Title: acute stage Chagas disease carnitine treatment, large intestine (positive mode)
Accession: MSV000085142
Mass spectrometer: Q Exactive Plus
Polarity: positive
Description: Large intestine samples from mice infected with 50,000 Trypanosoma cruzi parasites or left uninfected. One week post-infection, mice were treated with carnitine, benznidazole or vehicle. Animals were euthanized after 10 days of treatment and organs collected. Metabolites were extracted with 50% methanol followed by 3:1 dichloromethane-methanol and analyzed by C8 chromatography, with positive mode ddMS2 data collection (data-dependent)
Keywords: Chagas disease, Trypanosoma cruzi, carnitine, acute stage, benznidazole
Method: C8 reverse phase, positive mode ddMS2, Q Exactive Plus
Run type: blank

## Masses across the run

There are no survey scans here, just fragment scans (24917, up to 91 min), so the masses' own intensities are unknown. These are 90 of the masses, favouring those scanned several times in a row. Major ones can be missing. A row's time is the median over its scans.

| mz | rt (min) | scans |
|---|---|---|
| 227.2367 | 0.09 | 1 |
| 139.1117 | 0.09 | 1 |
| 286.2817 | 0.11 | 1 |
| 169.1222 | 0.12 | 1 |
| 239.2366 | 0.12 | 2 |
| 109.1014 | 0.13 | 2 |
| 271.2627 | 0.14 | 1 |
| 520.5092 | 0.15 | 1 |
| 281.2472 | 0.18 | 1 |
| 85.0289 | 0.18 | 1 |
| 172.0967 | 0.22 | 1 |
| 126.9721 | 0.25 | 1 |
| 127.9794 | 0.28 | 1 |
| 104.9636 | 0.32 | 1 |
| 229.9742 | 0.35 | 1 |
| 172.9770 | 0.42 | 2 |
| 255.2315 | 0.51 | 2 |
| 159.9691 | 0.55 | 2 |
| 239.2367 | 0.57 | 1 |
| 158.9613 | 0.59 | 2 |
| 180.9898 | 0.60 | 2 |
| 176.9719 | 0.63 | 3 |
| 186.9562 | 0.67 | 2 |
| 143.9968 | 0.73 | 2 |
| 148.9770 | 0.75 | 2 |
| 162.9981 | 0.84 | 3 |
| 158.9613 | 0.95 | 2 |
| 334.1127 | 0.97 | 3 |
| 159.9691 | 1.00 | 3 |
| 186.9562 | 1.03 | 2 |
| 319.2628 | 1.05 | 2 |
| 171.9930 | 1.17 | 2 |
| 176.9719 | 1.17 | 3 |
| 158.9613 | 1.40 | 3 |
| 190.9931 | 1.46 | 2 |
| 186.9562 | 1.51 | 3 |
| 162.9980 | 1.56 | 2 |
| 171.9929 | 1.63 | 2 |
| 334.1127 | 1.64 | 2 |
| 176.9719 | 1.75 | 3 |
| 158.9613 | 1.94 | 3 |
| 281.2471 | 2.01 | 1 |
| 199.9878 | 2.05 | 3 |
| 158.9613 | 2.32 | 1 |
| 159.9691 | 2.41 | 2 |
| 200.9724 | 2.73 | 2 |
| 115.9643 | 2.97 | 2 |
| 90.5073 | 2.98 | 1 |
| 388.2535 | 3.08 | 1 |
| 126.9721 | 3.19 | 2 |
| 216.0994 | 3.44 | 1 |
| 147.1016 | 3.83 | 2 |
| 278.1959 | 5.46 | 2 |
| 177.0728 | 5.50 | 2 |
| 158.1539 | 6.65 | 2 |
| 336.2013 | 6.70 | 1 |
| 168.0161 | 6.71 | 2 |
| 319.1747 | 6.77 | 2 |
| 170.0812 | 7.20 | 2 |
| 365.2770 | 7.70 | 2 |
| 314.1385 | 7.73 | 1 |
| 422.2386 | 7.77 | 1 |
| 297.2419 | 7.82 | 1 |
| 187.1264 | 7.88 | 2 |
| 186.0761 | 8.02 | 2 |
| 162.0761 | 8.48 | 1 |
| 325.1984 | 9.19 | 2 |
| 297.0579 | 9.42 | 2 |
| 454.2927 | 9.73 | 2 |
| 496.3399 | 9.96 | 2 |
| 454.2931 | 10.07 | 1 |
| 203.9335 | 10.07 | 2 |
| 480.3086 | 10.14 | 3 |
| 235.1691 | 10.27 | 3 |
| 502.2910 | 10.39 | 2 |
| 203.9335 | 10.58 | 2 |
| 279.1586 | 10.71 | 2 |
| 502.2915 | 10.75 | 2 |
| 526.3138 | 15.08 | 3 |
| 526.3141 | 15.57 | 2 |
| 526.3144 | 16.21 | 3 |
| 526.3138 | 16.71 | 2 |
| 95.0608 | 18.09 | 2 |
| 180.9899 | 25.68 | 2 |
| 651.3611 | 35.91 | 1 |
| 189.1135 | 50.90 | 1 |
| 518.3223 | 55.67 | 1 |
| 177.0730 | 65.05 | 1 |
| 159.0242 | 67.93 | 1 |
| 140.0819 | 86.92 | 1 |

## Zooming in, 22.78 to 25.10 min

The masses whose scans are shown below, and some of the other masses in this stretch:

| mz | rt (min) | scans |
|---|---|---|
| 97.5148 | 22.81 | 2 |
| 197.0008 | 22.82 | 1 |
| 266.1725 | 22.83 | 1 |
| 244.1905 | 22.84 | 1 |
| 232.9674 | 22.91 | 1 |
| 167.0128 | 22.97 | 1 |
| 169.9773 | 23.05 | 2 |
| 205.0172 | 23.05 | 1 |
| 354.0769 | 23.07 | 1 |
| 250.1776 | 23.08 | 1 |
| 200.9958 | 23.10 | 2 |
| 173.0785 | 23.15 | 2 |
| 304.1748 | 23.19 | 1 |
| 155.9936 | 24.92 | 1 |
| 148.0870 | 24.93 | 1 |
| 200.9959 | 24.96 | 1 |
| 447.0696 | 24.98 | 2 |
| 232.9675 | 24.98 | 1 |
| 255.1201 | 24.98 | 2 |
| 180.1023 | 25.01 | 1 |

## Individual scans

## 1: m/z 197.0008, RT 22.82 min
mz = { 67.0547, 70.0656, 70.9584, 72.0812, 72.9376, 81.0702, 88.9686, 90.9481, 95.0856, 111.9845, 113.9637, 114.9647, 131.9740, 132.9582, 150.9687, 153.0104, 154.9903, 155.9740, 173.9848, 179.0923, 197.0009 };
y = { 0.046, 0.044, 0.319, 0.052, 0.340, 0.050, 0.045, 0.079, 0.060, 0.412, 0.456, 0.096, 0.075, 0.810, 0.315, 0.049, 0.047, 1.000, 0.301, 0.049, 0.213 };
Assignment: Likely inorganic or metal-containing ion.

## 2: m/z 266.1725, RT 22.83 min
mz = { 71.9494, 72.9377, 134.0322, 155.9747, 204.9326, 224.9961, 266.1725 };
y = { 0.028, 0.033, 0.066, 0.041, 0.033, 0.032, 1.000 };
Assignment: The ion is C13H25NNaO3+. Another ion of the same compound would help confirm this.

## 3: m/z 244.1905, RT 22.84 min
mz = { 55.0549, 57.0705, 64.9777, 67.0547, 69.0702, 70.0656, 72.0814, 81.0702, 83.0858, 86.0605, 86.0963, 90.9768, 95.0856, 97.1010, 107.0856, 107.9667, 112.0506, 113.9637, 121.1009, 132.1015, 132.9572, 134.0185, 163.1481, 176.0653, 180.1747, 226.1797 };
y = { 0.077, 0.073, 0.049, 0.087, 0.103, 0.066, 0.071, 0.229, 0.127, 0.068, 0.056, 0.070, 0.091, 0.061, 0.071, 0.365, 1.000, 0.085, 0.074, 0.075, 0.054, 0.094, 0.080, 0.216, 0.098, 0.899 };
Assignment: The ion is C13H26NO3+.

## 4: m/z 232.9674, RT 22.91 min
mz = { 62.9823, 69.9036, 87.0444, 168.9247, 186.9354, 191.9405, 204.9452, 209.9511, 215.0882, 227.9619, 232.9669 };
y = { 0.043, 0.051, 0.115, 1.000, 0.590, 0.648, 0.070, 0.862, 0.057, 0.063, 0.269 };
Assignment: Likely inorganic or metal-containing ion.

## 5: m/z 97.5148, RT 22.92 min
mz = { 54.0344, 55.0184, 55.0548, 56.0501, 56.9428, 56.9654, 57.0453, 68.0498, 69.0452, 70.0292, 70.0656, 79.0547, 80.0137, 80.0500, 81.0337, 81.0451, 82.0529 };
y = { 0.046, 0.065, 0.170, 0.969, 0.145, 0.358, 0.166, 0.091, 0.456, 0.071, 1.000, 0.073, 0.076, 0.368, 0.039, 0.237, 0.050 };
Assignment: No formula scored well. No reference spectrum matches.

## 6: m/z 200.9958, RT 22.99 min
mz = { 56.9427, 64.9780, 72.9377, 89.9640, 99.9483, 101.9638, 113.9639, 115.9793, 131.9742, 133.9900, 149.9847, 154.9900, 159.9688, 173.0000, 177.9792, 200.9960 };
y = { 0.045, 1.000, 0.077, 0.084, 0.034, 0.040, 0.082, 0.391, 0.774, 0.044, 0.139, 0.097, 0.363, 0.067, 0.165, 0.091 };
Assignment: Likely inorganic or metal-containing ion.

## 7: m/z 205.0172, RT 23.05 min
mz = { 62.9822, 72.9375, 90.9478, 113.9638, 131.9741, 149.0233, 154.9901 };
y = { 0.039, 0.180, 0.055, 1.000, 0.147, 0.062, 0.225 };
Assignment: Likely inorganic or metal-containing ion.

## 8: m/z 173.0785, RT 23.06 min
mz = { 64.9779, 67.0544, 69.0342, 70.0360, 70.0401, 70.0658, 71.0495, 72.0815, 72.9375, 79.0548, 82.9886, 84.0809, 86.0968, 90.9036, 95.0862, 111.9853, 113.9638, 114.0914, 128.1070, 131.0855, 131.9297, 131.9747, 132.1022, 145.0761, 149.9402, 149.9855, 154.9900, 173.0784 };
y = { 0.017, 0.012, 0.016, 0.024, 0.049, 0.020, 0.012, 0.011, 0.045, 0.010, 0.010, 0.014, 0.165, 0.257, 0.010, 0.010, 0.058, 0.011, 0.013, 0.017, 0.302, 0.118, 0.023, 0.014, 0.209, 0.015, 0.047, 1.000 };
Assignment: Small ions: 70.0401 C2H4N3+. No formula scored well. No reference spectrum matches.

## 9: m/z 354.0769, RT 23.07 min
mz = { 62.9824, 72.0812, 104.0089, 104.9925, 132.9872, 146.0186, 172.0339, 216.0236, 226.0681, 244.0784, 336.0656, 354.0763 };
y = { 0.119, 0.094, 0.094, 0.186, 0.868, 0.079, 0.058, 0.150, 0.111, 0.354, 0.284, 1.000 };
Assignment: Neutral losses: H2O to 336.0656. Small ions: 72.0812 C4H10N+. No formula scored well. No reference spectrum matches.

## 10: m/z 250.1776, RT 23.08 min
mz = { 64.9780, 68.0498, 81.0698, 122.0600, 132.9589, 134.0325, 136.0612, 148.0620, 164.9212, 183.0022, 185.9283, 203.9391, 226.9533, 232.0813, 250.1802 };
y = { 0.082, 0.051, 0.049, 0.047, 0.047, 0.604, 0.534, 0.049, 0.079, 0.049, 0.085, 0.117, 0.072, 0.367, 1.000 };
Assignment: Small ions: 148.0620 C6H6N5+, 81.0698 C6H9+, 68.0498 C4H6N+. No formula scored well. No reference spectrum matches.

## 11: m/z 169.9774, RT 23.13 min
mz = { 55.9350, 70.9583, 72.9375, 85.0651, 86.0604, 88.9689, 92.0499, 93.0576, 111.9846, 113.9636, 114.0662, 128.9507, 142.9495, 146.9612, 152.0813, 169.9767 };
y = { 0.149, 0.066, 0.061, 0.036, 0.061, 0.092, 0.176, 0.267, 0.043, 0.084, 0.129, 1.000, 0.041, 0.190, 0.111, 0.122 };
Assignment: Likely inorganic or metal-containing ion.

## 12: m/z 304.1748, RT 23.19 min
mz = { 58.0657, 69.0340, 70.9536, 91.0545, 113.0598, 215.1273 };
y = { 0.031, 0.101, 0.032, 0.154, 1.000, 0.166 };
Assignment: Likely C=C(C)C(=O)OCCOCCOCCOC(=O)C(=C)C (C14H22O6, [M+NH4]+). Class: Carboxylic acids and derivatives.
Fragment ions:
215.1273 C11H19O4+ (loss of C3H7NO2)
113.0598 C6H9O2+ (*CCOC(=O)C(=C)C)
91.0545 C7H7+
69.0340 C4H5O+ (*C(=O)C(=C)C)
Chance of each structure for C14H22O6 [M+NH4]+:
0.74 C=C(C)C(=O)OCCOCCOCCOC(=O)C(=C)C
0.26 not listed

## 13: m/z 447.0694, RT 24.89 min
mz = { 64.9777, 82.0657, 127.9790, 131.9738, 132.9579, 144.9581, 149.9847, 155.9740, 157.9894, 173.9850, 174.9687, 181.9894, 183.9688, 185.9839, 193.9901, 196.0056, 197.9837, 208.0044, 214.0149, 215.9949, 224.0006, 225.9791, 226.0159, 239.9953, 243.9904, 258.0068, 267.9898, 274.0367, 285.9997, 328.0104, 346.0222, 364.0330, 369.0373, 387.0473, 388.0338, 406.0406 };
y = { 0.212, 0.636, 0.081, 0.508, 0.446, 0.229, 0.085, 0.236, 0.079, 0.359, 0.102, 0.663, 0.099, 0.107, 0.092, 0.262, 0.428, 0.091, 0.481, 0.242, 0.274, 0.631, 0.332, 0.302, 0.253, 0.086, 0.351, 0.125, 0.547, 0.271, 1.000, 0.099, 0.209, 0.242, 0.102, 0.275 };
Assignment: Neutral losses: C8H13NO5 to 243.9904. Small ions: 82.0657 C5H8N+. No formula scored well. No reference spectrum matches.

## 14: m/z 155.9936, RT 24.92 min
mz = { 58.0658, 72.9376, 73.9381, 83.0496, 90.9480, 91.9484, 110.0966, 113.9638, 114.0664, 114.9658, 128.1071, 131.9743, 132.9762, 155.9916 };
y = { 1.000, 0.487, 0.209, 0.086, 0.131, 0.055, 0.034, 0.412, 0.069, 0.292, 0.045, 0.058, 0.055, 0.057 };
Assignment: Likely inorganic or metal-containing ion.

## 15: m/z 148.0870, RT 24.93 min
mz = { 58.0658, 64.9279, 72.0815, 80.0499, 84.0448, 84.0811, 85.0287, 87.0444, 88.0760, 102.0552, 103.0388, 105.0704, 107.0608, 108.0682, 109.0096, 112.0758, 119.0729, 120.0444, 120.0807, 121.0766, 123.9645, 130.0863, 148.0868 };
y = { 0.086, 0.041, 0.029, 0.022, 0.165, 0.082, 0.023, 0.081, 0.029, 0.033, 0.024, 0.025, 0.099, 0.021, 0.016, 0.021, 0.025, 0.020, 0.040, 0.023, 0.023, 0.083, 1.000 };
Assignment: Best ion formula, uncertain: C8H10N3+. Possibly formed in the source.

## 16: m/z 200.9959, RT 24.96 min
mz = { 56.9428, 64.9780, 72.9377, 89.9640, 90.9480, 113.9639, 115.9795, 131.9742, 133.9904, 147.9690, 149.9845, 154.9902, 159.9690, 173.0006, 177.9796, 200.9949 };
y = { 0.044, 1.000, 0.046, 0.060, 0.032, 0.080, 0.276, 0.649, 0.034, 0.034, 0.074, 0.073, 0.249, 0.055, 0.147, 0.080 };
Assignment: Likely inorganic or metal-containing ion.

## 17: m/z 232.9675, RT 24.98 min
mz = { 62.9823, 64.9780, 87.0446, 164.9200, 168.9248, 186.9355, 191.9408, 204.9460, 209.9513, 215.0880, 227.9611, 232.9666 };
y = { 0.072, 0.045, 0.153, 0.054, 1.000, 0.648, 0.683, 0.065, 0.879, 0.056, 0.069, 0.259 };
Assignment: Likely inorganic or metal-containing ion.

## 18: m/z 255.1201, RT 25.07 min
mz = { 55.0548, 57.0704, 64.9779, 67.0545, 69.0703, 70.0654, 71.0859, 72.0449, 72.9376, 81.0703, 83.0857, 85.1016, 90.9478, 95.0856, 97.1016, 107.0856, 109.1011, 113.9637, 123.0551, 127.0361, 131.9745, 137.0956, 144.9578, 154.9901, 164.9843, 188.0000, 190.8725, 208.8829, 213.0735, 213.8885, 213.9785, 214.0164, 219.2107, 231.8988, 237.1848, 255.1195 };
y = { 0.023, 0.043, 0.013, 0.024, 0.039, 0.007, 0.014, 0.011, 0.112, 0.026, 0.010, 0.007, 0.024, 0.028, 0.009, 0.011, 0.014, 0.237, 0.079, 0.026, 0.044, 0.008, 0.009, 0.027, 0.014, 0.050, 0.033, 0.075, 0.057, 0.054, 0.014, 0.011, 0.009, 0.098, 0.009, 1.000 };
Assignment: Neutral losses: C3H6 to 213.0735. Small ions: 123.0551 C6H7N2O+, 109.1011 C8H13+, 95.0856 C7H11+, 81.0703 C6H9+, 71.0859 C5H11+, 69.0703 C5H9+, 67.0545 C5H7+, 57.0704 C4H9+. No formula scored well. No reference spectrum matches.

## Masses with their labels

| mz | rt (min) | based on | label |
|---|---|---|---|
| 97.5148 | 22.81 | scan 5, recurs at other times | not assigned (perhaps background, or a peak's tail) |
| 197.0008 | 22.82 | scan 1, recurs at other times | probably an inorganic or metal-containing ion (perhaps background, or a peak's tail) |
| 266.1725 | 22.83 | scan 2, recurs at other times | probably C13H25NNaO3+ (perhaps background, or a peak's tail) |
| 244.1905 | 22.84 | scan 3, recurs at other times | probably C13H26NO3+ (perhaps background, or a peak's tail) |
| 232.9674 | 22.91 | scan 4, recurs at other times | probably an inorganic or metal-containing ion (perhaps background, or a peak's tail) |
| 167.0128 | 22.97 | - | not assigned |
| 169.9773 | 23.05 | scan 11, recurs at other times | probably an inorganic or metal-containing ion (perhaps background, or a peak's tail) |
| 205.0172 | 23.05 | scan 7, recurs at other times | probably an inorganic or metal-containing ion (perhaps background, or a peak's tail) |
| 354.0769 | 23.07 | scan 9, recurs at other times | not assigned (perhaps background, or a peak's tail) |
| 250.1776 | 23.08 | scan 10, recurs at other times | not assigned (perhaps background, or a peak's tail) |
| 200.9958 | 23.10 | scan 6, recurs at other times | probably an inorganic or metal-containing ion (perhaps background, or a peak's tail) |
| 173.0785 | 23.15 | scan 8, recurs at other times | not assigned (perhaps background, or a peak's tail) |
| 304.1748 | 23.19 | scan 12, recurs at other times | likely C=C(C)C(=O)OCCOCCOCCOC(=O)C(=C)C, C14H22O6 [M+NH4]+, usually a lab contaminant (perhaps background, or a peak's tail) |
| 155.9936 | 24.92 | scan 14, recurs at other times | probably an inorganic or metal-containing ion (perhaps background, or a peak's tail) |
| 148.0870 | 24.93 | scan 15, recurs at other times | tentatively C8H10N3+ (perhaps background, or a peak's tail) |
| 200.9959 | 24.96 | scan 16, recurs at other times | probably an inorganic or metal-containing ion (perhaps background, or a peak's tail) |
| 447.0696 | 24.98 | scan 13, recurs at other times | not assigned (perhaps background, or a peak's tail) |
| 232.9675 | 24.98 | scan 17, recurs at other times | probably an inorganic or metal-containing ion (perhaps background, or a peak's tail) |
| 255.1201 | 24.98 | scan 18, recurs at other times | not assigned (perhaps background, or a peak's tail) |
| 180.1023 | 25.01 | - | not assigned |